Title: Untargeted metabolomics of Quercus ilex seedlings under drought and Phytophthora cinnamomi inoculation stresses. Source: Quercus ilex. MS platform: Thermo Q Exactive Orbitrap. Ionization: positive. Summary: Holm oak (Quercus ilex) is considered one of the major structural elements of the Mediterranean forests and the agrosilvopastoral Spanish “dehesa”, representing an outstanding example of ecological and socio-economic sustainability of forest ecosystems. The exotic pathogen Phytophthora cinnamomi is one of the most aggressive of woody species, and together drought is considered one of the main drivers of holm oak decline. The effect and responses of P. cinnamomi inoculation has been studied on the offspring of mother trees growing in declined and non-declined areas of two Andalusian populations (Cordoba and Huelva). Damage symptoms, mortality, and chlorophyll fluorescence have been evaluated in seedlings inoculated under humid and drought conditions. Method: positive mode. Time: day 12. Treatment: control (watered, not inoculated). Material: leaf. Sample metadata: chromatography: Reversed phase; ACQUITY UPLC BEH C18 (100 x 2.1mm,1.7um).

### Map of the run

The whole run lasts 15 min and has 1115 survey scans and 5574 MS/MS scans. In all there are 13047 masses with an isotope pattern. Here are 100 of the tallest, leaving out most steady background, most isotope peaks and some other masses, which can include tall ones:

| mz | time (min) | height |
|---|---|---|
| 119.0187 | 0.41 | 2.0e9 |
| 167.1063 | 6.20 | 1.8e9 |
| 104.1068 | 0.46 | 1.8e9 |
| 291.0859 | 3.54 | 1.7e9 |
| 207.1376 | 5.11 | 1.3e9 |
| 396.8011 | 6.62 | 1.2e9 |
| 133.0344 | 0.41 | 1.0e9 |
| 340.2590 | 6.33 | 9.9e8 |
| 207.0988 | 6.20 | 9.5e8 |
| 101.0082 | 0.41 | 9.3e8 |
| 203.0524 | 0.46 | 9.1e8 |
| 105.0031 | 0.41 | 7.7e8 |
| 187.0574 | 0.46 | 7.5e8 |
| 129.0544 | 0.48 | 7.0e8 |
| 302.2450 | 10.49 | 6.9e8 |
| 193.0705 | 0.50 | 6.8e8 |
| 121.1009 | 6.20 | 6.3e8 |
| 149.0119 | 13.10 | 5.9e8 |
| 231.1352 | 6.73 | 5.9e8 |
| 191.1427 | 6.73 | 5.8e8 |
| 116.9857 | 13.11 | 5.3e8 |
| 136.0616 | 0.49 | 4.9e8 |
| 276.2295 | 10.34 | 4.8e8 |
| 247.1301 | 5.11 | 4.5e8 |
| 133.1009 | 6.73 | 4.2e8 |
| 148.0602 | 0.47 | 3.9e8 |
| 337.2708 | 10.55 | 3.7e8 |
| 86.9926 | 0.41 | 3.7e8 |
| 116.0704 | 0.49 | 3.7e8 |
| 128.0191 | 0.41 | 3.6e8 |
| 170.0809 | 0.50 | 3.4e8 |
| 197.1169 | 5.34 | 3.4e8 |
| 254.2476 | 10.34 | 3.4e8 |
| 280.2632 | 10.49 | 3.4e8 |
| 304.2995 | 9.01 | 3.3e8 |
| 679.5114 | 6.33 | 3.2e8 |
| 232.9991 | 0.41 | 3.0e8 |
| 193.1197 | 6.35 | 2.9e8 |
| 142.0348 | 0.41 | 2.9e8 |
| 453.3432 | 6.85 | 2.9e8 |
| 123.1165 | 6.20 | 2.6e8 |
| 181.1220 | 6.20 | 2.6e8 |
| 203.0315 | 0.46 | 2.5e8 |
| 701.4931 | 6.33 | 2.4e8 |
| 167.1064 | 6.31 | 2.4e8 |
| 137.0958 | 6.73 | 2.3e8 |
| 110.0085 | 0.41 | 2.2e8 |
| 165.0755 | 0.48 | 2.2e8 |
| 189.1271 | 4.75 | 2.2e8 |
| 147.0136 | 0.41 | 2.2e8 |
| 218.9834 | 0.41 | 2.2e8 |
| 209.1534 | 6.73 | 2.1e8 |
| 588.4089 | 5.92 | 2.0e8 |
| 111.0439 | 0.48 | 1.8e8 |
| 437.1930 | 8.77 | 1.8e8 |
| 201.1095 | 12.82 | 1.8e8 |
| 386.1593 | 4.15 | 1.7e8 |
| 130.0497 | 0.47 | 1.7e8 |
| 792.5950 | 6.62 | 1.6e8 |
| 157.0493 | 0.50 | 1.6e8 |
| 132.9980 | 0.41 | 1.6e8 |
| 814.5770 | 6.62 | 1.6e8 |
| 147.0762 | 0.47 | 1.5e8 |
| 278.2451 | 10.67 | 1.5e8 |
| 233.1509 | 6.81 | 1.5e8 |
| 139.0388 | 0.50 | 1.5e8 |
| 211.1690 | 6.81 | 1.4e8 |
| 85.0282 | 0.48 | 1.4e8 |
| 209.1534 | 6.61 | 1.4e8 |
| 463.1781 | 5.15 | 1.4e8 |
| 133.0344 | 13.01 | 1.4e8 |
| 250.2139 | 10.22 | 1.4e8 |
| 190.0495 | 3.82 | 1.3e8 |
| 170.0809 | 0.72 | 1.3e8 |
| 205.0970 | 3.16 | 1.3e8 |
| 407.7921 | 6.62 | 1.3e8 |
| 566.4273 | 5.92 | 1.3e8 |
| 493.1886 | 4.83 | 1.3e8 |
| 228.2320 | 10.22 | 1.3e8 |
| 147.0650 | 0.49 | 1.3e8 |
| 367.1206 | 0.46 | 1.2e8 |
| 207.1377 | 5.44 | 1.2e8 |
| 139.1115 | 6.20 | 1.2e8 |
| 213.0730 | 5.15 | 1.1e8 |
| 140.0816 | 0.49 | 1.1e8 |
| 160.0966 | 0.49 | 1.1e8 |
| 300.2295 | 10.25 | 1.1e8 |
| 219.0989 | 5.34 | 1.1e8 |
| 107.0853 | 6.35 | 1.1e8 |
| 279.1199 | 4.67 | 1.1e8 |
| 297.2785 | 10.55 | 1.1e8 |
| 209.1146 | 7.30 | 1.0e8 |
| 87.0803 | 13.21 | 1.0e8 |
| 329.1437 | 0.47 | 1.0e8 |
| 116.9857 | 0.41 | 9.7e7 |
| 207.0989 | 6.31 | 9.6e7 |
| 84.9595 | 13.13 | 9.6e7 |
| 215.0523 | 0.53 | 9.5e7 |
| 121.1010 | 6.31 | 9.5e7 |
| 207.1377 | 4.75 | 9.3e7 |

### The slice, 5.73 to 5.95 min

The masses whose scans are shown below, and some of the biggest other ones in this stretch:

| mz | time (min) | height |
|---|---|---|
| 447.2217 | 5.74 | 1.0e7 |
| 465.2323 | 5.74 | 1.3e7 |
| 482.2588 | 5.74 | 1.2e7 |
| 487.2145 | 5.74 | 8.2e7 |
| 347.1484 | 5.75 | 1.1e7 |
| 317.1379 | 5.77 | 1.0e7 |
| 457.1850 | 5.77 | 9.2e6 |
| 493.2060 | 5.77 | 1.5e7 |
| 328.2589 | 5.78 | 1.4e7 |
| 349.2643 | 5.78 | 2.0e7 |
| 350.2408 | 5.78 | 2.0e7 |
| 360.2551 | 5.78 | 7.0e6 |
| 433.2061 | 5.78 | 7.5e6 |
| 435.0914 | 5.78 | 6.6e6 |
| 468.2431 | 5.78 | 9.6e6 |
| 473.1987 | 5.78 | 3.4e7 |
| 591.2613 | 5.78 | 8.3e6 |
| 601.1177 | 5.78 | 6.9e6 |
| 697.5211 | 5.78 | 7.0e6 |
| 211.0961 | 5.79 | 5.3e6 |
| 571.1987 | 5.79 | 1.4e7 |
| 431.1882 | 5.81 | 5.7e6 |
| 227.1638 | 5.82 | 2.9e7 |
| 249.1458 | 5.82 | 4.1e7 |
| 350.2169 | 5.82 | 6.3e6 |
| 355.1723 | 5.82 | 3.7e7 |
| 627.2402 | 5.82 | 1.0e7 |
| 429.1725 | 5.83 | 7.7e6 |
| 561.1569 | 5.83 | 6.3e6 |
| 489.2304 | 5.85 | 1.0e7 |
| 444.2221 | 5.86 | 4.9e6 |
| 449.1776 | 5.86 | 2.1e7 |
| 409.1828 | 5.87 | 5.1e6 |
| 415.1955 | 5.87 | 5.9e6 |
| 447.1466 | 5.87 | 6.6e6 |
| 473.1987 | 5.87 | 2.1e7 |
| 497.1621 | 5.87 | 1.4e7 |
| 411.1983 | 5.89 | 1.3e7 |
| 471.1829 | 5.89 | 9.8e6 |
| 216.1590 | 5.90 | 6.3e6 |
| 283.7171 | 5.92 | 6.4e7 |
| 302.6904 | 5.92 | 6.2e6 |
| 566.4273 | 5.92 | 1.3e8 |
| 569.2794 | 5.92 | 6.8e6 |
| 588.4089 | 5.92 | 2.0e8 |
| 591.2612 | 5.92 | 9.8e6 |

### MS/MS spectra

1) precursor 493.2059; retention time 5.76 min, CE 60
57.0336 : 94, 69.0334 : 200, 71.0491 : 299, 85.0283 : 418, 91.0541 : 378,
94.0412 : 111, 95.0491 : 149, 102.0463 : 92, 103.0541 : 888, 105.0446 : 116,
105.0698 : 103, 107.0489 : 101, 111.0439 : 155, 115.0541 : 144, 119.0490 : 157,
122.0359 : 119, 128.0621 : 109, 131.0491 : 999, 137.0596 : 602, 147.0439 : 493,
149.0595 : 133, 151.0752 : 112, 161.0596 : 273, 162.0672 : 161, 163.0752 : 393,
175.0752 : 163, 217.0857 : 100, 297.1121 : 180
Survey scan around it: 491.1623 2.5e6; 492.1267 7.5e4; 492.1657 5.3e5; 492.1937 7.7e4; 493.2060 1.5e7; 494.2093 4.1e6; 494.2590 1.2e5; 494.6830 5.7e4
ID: Likely formula C25H32O10 ([M+H]+, ion C25H33O10+). Estimated probability 0.92.
Peaks: 57.0336 C3H5O+; 69.0334 C4H5O+; 71.0491 C4H7O+; 85.0283 C4H5O2+; 91.0541 C7H7+; 94.0412 C6H6O+•; 95.0491 C6H7O+; 103.0541 C8H7+; 105.0698 C8H9+; 107.0489 C7H7O+; 111.0439 C6H7O2+; 115.0541 C9H7+; 119.0490 C8H7O+; 122.0359 C7H6O2+•; 128.0621 C10H8+•; 131.0491 C9H7O+; 137.0596 C8H9O2+; 147.0439 C9H7O2+; 149.0595 C9H9O2+; 151.0752 C9H11O2+; 161.0596 C10H9O2+; 162.0672 C10H10O2+•; 163.0752 C10H11O2+; 175.0752 C11H11O2+; 217.0857 C13H13O3+; 297.1121 C18H17O4+

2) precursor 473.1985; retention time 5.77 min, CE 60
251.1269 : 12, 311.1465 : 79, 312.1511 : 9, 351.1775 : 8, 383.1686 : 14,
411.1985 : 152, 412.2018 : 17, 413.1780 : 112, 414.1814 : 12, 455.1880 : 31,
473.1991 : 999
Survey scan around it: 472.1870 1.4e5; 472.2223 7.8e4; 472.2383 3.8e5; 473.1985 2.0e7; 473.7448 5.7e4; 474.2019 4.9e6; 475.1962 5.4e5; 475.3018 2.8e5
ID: Likely formula C20H34O11 ([M+Na]+, ion C20H34NaO11+). Estimated probability 0.99.
Peaks: 251.1269 C14H19O4+; 311.1465 C14H24NaO6+; 351.1775 C17H28NaO6+; 383.1686 C19H27O8+; 411.1985 C19H32NaO8+ (loss of CH2O3); 413.1780 C18H30NaO9+ (loss of C2H4O2); 455.1880 C20H32NaO10+ (loss of H2O); 473.1991 C20H34NaO11+ (precursor)
Chance of each structure for C20H34O11 [M+Na]+: CC(CC=CCC(C)C(CC(=O)O)OC1OC(CO)C(O)C(O)C1O)C(O)CC(=O)O 0.15; none of these 0.85

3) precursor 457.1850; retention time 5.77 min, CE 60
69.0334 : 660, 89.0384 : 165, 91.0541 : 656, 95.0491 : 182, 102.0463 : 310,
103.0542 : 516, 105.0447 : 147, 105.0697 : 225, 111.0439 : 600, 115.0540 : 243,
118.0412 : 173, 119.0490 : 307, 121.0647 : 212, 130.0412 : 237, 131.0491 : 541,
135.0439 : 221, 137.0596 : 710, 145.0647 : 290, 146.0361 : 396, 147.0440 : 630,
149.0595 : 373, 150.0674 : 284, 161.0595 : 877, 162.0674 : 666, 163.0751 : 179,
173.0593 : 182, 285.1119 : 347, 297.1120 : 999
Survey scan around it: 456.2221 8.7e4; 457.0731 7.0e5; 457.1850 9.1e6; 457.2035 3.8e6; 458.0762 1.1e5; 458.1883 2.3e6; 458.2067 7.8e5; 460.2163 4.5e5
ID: Comes out with scan 1, and together they fit one molecule, C25H32O10, as [M+H]+ there and [M+H-2H2O]+ here. The ion is then C25H29O8+.
Peaks: 69.0334 C4H5O+; 89.0384 C7H5+; 91.0541 C7H7+; 95.0491 C6H7O+; 102.0463 C8H6+•; 103.0542 C8H7+; 105.0697 C8H9+; 111.0439 C6H7O2+; 115.0540 C9H7+; 118.0412 C8H6O+•; 119.0490 C8H7O+; 121.0647 C8H9O+; 130.0412 C9H6O+•; 131.0491 C9H7O+; 135.0439 C8H7O2+; 137.0596 C8H9O2+; 145.0647 C10H9O+; 146.0361 C9H6O2+•; 147.0440 C9H7O2+; 149.0595 C9H9O2+; 150.0674 C9H10O2+•; 161.0595 C10H9O2+; 162.0674 C10H10O2+•; 163.0751 C10H11O2+; 173.0593 C11H9O2+; 285.1119 C17H17O4+; 297.1120 C18H17O4+

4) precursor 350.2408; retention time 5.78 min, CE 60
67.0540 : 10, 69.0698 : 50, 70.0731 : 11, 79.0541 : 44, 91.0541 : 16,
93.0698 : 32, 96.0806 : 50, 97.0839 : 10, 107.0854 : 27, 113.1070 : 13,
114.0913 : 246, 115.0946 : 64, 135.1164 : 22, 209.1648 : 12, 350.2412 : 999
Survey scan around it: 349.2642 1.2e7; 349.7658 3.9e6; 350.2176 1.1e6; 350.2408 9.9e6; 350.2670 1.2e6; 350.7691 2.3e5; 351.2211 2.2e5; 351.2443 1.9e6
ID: Likely formula C17H33N3O3 ([M+Na]+, ion C17H33N3NaO3+). Estimated probability 0.87. Likely class: Fatty Acyls. Another ion of the same compound would help confirm this.
Peaks: 67.0540 C5H7+; 69.0698 C5H9+; 79.0541 C6H7+; 91.0541 C7H7+; 93.0698 C7H9+; 96.0806 C6H10N+; 107.0854 C8H11+; 113.1070 C6H13N2+; 114.0913 C6H12NO+; 135.1164 C10H15+; 209.1648 C12H21N2O+; 350.2412 C17H33N3NaO3+ (precursor)

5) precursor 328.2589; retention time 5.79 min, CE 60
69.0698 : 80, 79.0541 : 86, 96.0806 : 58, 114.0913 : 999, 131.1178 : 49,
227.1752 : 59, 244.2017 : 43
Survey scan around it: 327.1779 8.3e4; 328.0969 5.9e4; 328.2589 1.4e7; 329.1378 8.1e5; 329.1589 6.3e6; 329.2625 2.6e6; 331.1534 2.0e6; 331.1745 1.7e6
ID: Elutes with scan 4, and the two masses fit one molecule, C17H33N3O3, as [M+Na]+ there and [M+H]+ here. So this ion is probably C17H34N3O3+.
Peaks: 69.0698 C5H9+; 79.0541 C6H7+; 96.0806 C6H10N+; 114.0913 C6H12NO+; 131.1178 C6H15N2O+; 227.1752 C12H23N2O2+; 244.2017 C12H26N3O2+ (loss of C5H8O)
Chance of each structure for C17H33N3O3 [M+H]+: CCCCC(=O)NCCCCCC(=O)NCCCCCC(N)=O (in silico) 0.15; none of these 0.85

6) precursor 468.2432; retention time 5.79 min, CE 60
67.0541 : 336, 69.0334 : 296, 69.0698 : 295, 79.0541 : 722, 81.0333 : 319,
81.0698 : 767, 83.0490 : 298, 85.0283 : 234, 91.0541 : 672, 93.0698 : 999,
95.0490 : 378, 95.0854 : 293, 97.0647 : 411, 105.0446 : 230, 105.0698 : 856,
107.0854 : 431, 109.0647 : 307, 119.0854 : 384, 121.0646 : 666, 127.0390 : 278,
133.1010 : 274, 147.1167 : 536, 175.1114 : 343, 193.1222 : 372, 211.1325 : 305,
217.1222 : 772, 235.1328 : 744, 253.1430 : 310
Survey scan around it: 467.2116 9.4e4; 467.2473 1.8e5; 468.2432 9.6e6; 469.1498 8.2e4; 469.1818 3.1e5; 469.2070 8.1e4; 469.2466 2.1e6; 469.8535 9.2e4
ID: Appears at about the same time as scan 2, and the two masses fit one molecule, C20H34O11, as [M+Na]+ there and [M+NH4]+ here. So this ion is probably C20H38NO11+.
Peaks: 67.0541 C5H7+; 69.0334 C4H5O+; 69.0698 C5H9+; 79.0541 C6H7+; 81.0333 C5H5O+; 81.0698 C6H9+; 83.0490 C5H7O+; 85.0283 C4H5O2+; 91.0541 C7H7+; 93.0698 C7H9+; 95.0490 C6H7O+; 95.0854 C7H11+; 97.0647 C6H9O+; 105.0698 C8H9+; 107.0854 C8H11+; 109.0647 C7H9O+; 119.0854 C9H11+; 121.0646 C8H9O+; 127.0390 C6H7O3+; 133.1010 C10H13+; 147.1167 C11H15+; 175.1114 C12H15O+; 193.1222 C12H17O2+; 211.1325 C12H19O3+; 217.1222 C14H17O2+; 235.1328 C14H19O3+; 253.1430 C14H21O4+

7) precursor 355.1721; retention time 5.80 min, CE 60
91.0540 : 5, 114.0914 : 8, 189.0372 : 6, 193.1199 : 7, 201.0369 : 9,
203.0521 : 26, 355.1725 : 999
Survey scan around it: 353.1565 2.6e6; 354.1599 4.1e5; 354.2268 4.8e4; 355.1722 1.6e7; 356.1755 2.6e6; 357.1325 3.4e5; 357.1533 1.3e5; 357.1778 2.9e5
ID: Likely formula C16H28O7 ([M+Na]+, ion C16H28NaO7+). Estimated probability 0.89.
Peaks: 91.0540 C7H7+; 189.0372 C5H10NaO6+; 193.1199 C10H18NaO2+; 201.0369 C6H10NaO6+; 203.0521 C6H12NaO6+; 355.1725 C16H28NaO7+ (precursor)
Chance of each structure for C16H28O7 [M+Na]+: 2,6-Fenchanediol 2-O-b-glucoside, CC1(C)C2CC(O)C(C)(C2)C1OC1OC(CO)C(O)C(O)C1O 0.10; CC1(C)C2CC(OC3OC(CO)C(O)C(O)C3O)C1(C)CC2O 0.06; CC1(C)C2CC(O)C1(C)CC2OC1OC(CO)C(O)C(O)C1O 0.05; CC1(C)C2CC(O)C1(C)C(OC1OC(CO)C(O)C(O)C1O)C2 0.03; none of these 0.76

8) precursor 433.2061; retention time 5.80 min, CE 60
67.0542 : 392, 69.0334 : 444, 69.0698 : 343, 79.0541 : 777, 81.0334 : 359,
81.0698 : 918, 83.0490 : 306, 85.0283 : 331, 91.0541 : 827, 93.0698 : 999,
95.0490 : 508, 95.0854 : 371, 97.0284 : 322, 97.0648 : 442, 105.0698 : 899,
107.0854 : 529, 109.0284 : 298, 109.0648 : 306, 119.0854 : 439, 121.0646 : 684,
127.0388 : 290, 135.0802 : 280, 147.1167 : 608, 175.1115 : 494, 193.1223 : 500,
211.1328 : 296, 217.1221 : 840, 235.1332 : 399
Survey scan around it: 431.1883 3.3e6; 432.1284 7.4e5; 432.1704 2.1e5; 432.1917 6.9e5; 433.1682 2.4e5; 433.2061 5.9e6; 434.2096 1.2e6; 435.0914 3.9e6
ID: Likely formula C20H32O10 ([M+H]+, ion C20H33O10+). Estimated probability 0.97.
Peaks: 67.0542 C5H7+; 69.0334 C4H5O+; 69.0698 C5H9+; 79.0541 C6H7+; 81.0334 C5H5O+; 81.0698 C6H9+; 83.0490 C5H7O+; 85.0283 C4H5O2+; 91.0541 C7H7+; 93.0698 C7H9+; 95.0490 C6H7O+; 95.0854 C7H11+; 97.0284 C5H5O2+; 97.0648 C6H9O+; 105.0698 C8H9+; 107.0854 C8H11+; 109.0284 C6H5O2+; 109.0648 C7H9O+; 119.0854 C9H11+; 121.0646 C8H9O+; 127.0388 C6H7O3+; 135.0802 C9H11O+; 147.1167 C11H15+; 175.1115 C12H15O+; 193.1223 C12H17O2+; 211.1328 C12H19O3+; 217.1221 C14H17O2+; 235.1332 C14H19O3+

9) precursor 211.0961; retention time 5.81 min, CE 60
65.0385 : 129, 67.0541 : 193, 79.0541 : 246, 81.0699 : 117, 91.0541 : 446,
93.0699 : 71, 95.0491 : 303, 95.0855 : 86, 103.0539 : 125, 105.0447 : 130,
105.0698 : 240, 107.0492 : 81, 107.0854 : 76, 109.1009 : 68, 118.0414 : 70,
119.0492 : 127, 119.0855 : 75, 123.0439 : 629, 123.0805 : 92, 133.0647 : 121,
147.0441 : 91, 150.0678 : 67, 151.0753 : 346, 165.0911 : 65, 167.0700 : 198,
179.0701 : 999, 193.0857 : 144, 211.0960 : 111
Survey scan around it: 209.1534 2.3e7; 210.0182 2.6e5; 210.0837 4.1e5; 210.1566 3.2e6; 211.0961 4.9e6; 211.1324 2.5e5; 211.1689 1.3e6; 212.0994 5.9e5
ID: The ion is C11H15O4+. Estimated probability 1.00.
Peaks: 65.0385 C5H5+; 67.0541 C5H7+; 79.0541 C6H7+; 81.0699 C6H9+; 91.0541 C7H7+; 93.0699 C7H9+; 95.0491 C6H7O+; 95.0855 C7H11+; 103.0539 C8H7+; 105.0698 C8H9+; 107.0492 C7H7O+; 107.0854 C8H11+; 109.1009 C8H13+; 119.0492 C8H7O+ (loss of C3H8O3); 119.0855 C9H11+ (loss of C2H4O4); 123.0439 C7H7O2+ (loss of C4H8O2); 123.0805 C8H11O+ (loss of C3H4O3); 133.0647 C9H9O+ (loss of C2H6O3); 147.0441 C9H7O2+; 151.0753 C9H11O2+ (loss of C2H4O2); 165.0911 C10H13O2+ (loss of CH2O2); 167.0700 C9H11O3+ (loss of C2H4O); 179.0701 C10H11O3+ (loss of CH4O); 193.0857 C11H13O3+ (loss of H2O); 211.0960 C11H15O4+ (precursor)

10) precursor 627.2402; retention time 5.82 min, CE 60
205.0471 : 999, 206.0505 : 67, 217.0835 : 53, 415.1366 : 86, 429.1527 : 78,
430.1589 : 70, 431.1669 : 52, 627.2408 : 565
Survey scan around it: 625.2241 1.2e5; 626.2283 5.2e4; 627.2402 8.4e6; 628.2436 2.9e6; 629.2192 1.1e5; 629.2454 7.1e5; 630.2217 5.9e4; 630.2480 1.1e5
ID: Likely formula C31H40O12 ([M+Na]+, ion C31H40NaO12+). Estimated probability 0.98. Likely class: Dibenzylbutane lignans.
Peaks: 205.0471 C9H10NaO4+; 217.0835 C11H14NaO3+; 415.1366 C20H24NaO8+; 429.1527 C21H26NaO8+; 431.1669 C21H28NaO8+; 627.2408 C31H40NaO12+ (precursor)
Chance of each structure for C31H40O12 [M+Na]+: COc1cc(C(O)C(CO)Oc2c(OC)cc(C(O)C(CO)Oc3ccc(CCCO)cc3OC)cc2OC)ccc1O (in silico) 0.16; COc1cc(C(O)C(CO)Oc2ccc(C(O)C(CO)Oc3c(OC)cc(CCCO)cc3OC)cc2OC)ccc1O 0.15; none of these 0.69

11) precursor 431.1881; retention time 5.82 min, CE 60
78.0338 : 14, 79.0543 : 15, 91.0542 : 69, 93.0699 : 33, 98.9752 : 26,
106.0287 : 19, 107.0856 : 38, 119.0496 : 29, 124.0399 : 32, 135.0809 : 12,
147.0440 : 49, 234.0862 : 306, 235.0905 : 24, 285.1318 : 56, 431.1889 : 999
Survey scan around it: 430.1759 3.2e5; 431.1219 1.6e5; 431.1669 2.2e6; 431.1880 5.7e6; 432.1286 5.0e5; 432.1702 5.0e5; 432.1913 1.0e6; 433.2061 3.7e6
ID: Low-mass fragments fit 107.0856 C8H11+, 93.0699 C7H9+, 91.0542 C7H7+. Often a marker: 91.0542 (benzyl or tropylium); isomers are possible. No formula scored well. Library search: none.

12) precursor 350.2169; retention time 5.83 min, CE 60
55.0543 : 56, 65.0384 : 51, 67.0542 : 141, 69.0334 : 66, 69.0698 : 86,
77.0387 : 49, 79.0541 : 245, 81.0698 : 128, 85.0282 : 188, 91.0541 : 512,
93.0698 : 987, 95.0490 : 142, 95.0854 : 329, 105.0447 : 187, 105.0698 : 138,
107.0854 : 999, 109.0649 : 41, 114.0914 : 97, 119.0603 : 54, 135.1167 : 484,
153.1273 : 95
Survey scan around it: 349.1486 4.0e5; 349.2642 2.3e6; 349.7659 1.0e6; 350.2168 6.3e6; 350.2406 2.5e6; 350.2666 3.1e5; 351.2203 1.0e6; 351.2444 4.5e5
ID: Appears at about the same time as scan 7, and the two masses fit one molecule, C16H28O7, as [M+Na]+ there and [M+NH4]+ here. That would make the ion C16H32NO7+.
Peaks: 55.0543 C4H7+; 65.0384 C5H5+; 67.0542 C5H7+; 69.0334 C4H5O+; 69.0698 C5H9+; 77.0387 C6H5+; 79.0541 C6H7+; 81.0698 C6H9+; 85.0282 C4H5O2+; 91.0541 C7H7+; 93.0698 C7H9+; 95.0490 C6H7O+; 95.0854 C7H11+; 105.0698 C8H9+; 107.0854 C8H11+; 109.0649 C7H9O+; 135.1167 C10H15+; 153.1273 C10H17O+

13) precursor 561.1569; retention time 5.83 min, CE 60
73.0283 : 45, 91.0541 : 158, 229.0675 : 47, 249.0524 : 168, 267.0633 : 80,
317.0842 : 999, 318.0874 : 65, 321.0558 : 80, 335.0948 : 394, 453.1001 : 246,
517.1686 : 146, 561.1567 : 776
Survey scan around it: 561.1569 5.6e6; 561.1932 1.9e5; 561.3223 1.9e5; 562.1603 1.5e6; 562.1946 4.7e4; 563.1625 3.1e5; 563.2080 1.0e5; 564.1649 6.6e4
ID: Likely formula C25H30O13 ([M+Na]+, ion C25H30NaO13+). Estimated probability 0.97.
Peaks: 73.0283 C3H5O2+; 91.0541 C7H7+; 229.0675 C8H14NaO6+; 249.0524 C14H10NaO3+; 267.0633 C14H12NaO4+; 317.0842 C11H18NaO9+; 335.0948 C11H20NaO10+; 453.1001 C18H22NaO12+; 517.1686 C24H30NaO11+ (loss of CO2); 561.1567 C25H30NaO13+ (precursor)
Chance of each structure for C25H30O13 [M+Na]+: O=C(OCc1ccccc1)c1c(O)cccc1OC1OC(COC2OCC(O)C(O)C2O)C(O)C(O)C1O (in silico) 0.15; O=C(OCc1ccccc1)c1c(O)cccc1OC1OC(COC2OCC(O)(CO)C2O)C(O)C(O)C1O 0.08; none of these 0.77

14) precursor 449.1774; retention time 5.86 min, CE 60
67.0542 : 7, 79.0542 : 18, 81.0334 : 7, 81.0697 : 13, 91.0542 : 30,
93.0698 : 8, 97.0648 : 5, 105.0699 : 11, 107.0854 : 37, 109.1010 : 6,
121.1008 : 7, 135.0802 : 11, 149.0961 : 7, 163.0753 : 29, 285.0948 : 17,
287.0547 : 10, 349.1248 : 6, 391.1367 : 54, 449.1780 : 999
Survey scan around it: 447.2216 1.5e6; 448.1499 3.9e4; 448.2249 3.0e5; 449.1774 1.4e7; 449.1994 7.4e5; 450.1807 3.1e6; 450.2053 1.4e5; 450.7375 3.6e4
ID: Likely formula C21H30O9 ([M+Na]+, ion C21H30NaO9+). Estimated probability 0.97.
Peaks: 67.0542 C5H7+; 79.0542 C6H7+; 81.0334 C5H5O+; 81.0697 C6H9+; 91.0542 C7H7+; 93.0698 C7H9+; 97.0648 C6H9O+; 105.0699 C8H9+; 107.0854 C8H11+; 109.1010 C8H13+; 121.1008 C9H13+; 135.0802 C9H11O+; 149.0961 C10H13O+; 163.0753 C10H11O2+; 285.0948 C11H18NaO7+; 349.1248 C16H22NaO7+; 391.1367 C18H24NaO8+ (loss of C3H6O); 449.1780 C21H30NaO9+ (precursor)

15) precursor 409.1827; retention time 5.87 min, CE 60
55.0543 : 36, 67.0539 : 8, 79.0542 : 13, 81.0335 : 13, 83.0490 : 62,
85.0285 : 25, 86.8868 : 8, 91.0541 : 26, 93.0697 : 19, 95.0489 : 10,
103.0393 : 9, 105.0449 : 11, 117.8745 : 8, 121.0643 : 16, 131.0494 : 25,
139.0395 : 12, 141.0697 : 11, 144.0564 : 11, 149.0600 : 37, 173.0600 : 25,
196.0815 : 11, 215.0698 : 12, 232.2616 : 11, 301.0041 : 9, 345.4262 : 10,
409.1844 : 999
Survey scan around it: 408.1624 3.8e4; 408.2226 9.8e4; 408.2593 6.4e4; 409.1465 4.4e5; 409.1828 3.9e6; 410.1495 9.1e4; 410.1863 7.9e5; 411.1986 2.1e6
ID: Likely formula C19H30O8 ([M+Na]+, ion C19H30NaO8+). This scan alone may not settle the call. Estimated probability 0.90.
Peaks: 55.0543 C4H7+; 67.0539 C5H7+; 79.0542 C6H7+; 81.0335 C5H5O+; 83.0490 C5H7O+; 85.0285 C4H5O2+; 91.0541 C7H7+; 93.0697 C7H9+; 95.0489 C6H7O+; 103.0393 C4H7O3+; 121.0643 C8H9O+; 131.0494 C9H7O+; 139.0395 C7H7O3+; 141.0697 C11H9+; 144.0564 C10H8O+•; 149.0600 C9H9O2+; 173.0600 C11H9O2+; 215.0698 C13H11O3+; 409.1844 C19H30NaO8+ (precursor)

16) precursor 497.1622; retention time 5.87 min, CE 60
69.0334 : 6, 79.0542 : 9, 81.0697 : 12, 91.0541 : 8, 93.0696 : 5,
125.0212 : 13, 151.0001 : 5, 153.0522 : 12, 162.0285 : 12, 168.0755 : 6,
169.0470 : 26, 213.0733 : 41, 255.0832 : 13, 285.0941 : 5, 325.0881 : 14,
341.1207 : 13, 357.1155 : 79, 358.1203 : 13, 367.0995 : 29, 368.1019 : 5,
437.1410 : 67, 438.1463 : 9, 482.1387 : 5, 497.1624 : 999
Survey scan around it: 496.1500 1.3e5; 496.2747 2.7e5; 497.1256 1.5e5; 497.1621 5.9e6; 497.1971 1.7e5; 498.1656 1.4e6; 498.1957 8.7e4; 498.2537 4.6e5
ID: Likely formula C21H30O12 ([M+Na]+, ion C21H30NaO12+). Estimated probability 0.96.
Peaks: 69.0334 C4H5O+; 79.0542 C6H7+; 81.0697 C6H9+; 91.0541 C7H7+; 93.0696 C7H9+; 125.0212 C4H6NaO3+; 151.0001 C5H4NaO4+; 153.0522 C6H10NaO3+; 162.0285 C7H7NaO3+•; 169.0470 C6H10NaO4+; 213.0733 C8H14NaO5+; 255.0832 C10H16NaO6+; 285.0941 C11H18NaO7+; 325.0881 C13H18NaO8+; 341.1207 C14H22NaO8+; 357.1155 C14H22NaO9+; 367.0995 C15H20NaO9+; 437.1410 C19H26NaO10+ (loss of C2H4O2); 497.1624 C21H30NaO12+ (precursor)

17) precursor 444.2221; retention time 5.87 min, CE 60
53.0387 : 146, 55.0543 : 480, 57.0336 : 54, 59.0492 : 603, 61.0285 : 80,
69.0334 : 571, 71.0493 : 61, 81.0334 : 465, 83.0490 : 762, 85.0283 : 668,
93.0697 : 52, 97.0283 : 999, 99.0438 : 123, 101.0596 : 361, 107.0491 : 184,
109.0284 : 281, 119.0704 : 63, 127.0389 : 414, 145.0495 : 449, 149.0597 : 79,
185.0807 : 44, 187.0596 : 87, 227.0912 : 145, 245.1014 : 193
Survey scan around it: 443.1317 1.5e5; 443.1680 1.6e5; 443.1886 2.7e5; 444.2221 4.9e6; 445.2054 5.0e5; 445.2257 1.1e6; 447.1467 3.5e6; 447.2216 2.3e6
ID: Elutes with scan 14, and together they fit one molecule, C21H30O9, as [M+Na]+ there and [M+NH4]+ here. So this ion is probably C21H34NO9+.
Peaks: 53.0387 C4H5+; 55.0543 C4H7+; 57.0336 C3H5O+; 59.0492 C3H7O+; 61.0285 C2H5O2+; 69.0334 C4H5O+; 71.0493 C4H7O+; 81.0334 C5H5O+; 83.0490 C5H7O+; 85.0283 C4H5O2+; 93.0697 C7H9+; 97.0283 C5H5O2+; 99.0438 C5H7O2+; 101.0596 C5H9O2+; 107.0491 C7H7O+; 109.0284 C6H5O2+; 119.0704 C5H11O3+; 127.0389 C6H7O3+; 145.0495 C6H9O4+; 149.0597 C9H9O2+; 185.0807 C9H13O4+; 187.0596 C8H11O5+; 227.0912 C11H15O5+; 245.1014 C11H17O6+

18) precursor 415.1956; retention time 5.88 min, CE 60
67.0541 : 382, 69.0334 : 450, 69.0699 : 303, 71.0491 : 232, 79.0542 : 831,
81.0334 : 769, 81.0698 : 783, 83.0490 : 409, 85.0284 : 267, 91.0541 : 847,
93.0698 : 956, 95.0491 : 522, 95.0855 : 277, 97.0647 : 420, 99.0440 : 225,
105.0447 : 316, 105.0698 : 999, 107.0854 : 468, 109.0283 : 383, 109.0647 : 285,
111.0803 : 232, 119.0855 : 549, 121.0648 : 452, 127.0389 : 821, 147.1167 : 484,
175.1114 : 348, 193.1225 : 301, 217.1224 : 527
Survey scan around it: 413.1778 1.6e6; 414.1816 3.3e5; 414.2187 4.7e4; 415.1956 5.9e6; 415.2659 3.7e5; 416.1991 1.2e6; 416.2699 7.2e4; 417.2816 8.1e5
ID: The ion is C20H31O9+. Estimated probability 0.95.
Peaks: 67.0541 C5H7+; 69.0334 C4H5O+; 69.0699 C5H9+; 71.0491 C4H7O+; 79.0542 C6H7+; 81.0334 C5H5O+; 81.0698 C6H9+; 83.0490 C5H7O+; 85.0284 C4H5O2+; 91.0541 C7H7+; 93.0698 C7H9+; 95.0491 C6H7O+; 95.0855 C7H11+; 97.0647 C6H9O+; 99.0440 C5H7O2+; 105.0698 C8H9+; 107.0854 C8H11+; 109.0283 C6H5O2+; 109.0647 C7H9O+; 111.0803 C7H11O+; 119.0855 C9H11+; 121.0648 C8H9O+; 127.0389 C6H7O3+; 147.1167 C11H15+; 175.1114 C12H15O+; 193.1225 C12H17O2+; 217.1224 C14H17O2+

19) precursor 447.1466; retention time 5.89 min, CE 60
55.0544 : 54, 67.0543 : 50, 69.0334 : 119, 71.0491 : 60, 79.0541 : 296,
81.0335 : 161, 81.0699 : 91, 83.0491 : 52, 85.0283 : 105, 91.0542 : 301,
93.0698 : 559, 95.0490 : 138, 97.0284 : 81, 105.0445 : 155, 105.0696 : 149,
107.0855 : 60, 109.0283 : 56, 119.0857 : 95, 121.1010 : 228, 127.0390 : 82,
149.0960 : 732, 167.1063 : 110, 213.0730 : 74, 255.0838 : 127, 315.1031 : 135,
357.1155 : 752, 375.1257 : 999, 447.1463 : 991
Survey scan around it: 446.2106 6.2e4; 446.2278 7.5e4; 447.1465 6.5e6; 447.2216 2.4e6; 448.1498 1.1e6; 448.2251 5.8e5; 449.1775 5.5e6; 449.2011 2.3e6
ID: Likely formula C17H28O12 ([M+Na]+, ion C17H28NaO12+). Estimated probability 0.94.
Peaks: 55.0544 C4H7+; 67.0543 C5H7+; 69.0334 C4H5O+; 71.0491 C4H7O+; 79.0541 C6H7+; 81.0335 C5H5O+; 81.0699 C6H9+; 83.0491 C5H7O+; 85.0283 C4H5O2+; 91.0542 C7H7+; 93.0698 C7H9+; 95.0490 C6H7O+; 97.0284 C5H5O2+; 105.0696 C8H9+; 107.0855 C8H11+; 109.0283 C6H5O2+; 119.0857 C9H11+; 121.1010 C9H13+; 127.0390 C6H7O3+; 149.0960 C10H13O+; 167.1063 C10H15O2+; 213.0730 C8H14NaO5+; 255.0838 C10H16NaO6+; 357.1155 C14H22NaO9+ (loss of C3H6O3); 375.1257 C14H24NaO10+ (loss of C3H4O2); 447.1463 C17H28NaO12+ (precursor)
Chance of each structure for C17H28O12 [M+Na]+: CC(O)C(=O)OCC(COC(=O)C(C)O)(COC(=O)C(C)O)COC(=O)C(C)O 0.10; O=C(O)CCOCC(COCCC(=O)O)(COCCC(=O)O)COCCC(=O)O 0.08; none of these 0.82

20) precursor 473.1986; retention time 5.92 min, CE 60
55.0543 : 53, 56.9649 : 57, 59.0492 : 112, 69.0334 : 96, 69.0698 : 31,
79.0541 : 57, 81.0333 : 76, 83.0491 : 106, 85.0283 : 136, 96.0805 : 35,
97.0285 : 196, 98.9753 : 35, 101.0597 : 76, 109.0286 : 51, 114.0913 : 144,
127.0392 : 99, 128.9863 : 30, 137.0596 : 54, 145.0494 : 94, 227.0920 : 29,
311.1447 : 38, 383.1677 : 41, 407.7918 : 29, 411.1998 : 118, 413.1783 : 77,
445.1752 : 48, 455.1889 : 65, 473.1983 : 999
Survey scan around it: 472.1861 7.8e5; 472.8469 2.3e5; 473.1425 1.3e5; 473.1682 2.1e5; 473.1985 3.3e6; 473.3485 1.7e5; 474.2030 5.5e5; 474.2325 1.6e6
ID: Likely formula C20H34O11 ([M+Na]+, ion C20H34NaO11+). This scan alone may not settle the call. Estimated probability 0.92.
Peaks: 55.0543 C4H7+; 59.0492 C3H7O+; 69.0334 C4H5O+; 69.0698 C5H9+; 79.0541 C6H7+; 81.0333 C5H5O+; 83.0491 C5H7O+; 85.0283 C4H5O2+; 97.0285 C5H5O2+; 101.0597 C5H9O2+; 109.0286 C6H5O2+; 127.0392 C6H7O3+; 137.0596 C8H9O2+; 145.0494 C6H9O4+; 227.0920 C11H15O5+; 383.1677 C17H28NaO8+ (loss of C3H6O3); 411.1998 C19H32NaO8+ (loss of CH2O3); 413.1783 C18H30NaO9+ (loss of C2H4O2); 455.1889 C20H32NaO10+ (loss of H2O); 473.1983 C20H34NaO11+ (precursor)
Chance of each structure for C20H34O11 [M+Na]+: CC(CC=CCC(C)C(CC(=O)O)OC1OC(CO)C(O)C(O)C1O)C(O)CC(=O)O 0.14; none of these 0.86

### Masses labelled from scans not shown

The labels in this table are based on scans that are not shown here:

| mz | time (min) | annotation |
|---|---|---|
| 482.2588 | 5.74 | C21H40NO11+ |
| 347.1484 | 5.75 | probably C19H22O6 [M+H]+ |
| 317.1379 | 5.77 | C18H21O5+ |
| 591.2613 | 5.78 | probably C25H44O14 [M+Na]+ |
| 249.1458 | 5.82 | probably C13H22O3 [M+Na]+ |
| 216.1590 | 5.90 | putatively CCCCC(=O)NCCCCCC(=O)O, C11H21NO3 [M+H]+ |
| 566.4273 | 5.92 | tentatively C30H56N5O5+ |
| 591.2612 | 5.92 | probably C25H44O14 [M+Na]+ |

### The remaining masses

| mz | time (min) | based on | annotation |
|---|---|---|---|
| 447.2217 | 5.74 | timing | probably [M+H-H2O]+ of the molecule that gives 482.2588 (C21H36O11) |
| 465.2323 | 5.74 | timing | probably [M+H]+ of the molecule that gives 482.2588 (C21H36O11) |
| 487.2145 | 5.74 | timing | probably [M+Na]+ of the molecule that gives 482.2588 (C21H36O11) |
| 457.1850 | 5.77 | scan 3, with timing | probably [M+H-2H2O]+ of the molecule that gives 493.2060 (C25H32O10) |
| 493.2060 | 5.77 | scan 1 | probably C25H32O10 [M+H]+ |
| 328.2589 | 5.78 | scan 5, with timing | probably [M+H]+ of the molecule that gives 350.2408 (C17H33N3O3) |
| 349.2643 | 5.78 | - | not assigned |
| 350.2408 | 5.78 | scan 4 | probably C17H33N3O3 [M+Na]+ |
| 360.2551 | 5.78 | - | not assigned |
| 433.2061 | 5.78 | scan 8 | probably C20H32O10 [M+H]+ |
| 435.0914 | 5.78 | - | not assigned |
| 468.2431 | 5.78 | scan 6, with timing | probably [M+NH4]+ of the molecule that gives 473.1987 (C20H34O11) |
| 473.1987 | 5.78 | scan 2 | probably C20H34O11 [M+Na]+ |
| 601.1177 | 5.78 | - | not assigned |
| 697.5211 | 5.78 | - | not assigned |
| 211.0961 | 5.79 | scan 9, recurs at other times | C11H15O4+ (perhaps background, or a peak's tail) |
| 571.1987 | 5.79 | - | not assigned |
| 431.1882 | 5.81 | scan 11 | not assigned |
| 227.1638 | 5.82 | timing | probably [M+H]+ of the molecule that gives 249.1458 (C13H22O3) |
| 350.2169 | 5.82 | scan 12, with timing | probably [M+NH4]+ of the molecule that gives 355.1723 (C16H28O7) |
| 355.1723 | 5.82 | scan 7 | probably C16H28O7 [M+Na]+ |
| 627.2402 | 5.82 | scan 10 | probably C31H40O12 [M+Na]+ |
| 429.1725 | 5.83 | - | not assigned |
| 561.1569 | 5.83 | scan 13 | probably C25H30O13 [M+Na]+ |
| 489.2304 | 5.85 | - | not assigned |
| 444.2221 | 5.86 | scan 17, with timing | probably [M+NH4]+ of the molecule that gives 449.1776 (C21H30O9) |
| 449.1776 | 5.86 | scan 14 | probably C21H30O9 [M+Na]+ |
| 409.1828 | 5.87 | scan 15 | probably C19H30O8 [M+Na]+ |
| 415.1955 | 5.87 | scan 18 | C20H31O9+ |
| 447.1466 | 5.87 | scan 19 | probably C17H28O12 [M+Na]+ |
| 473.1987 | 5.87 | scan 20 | probably C20H34O11 [M+Na]+ |
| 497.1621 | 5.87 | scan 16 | probably C21H30O12 [M+Na]+ |
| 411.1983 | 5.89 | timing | probably an in-source fragment of the molecule that gives 473.1987 (C20H34O11) |
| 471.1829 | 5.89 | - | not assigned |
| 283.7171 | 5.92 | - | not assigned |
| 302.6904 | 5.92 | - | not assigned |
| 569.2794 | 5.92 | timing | probably [M+H]+ of the molecule that gives 591.2612 (C25H44O14) |
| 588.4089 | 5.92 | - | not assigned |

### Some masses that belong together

- At 5.74 min, 4 masses probably come from one molecule, C21H36O11: 482.2588 [M+NH4]+, 465.2323 [M+H]+, 487.2145 [M+Na]+ and 447.2217 [M+H-H2O]+.
- At 5.77 min, 2 masses probably come from one molecule, C25H32O10: 493.2060 [M+H]+ and 457.1850 [M+H-2H2O]+.
- At 5.78 min, 2 masses probably come from one molecule, C20H34O11: 473.1987 [M+Na]+ and 468.2431 [M+NH4]+.
- At 5.78 min, 2 masses probably come from one molecule, C17H33N3O3: 350.2408 [M+Na]+ and 328.2589 [M+H]+.
- At 5.82 min, 2 masses probably come from one molecule, C16H28O7: 355.1723 [M+Na]+ and 350.2169 [M+NH4]+.
- At 5.82 min, 2 masses probably come from one molecule, C13H22O3: 249.1458 [M+Na]+ and 227.1638 [M+H]+.
- At 5.86 min, 2 masses probably come from one molecule, C21H30O9: 449.1776 [M+Na]+ and 444.2221 [M+NH4]+.
- At 5.87 min, 2 masses probably come from one molecule, C20H34O11: 473.1987 [M+Na]+ and 411.1983 fragment.
- At 5.92 min, 2 masses probably come from one molecule, C25H44O14: 591.2612 [M+Na]+ and 569.2794 [M+H]+.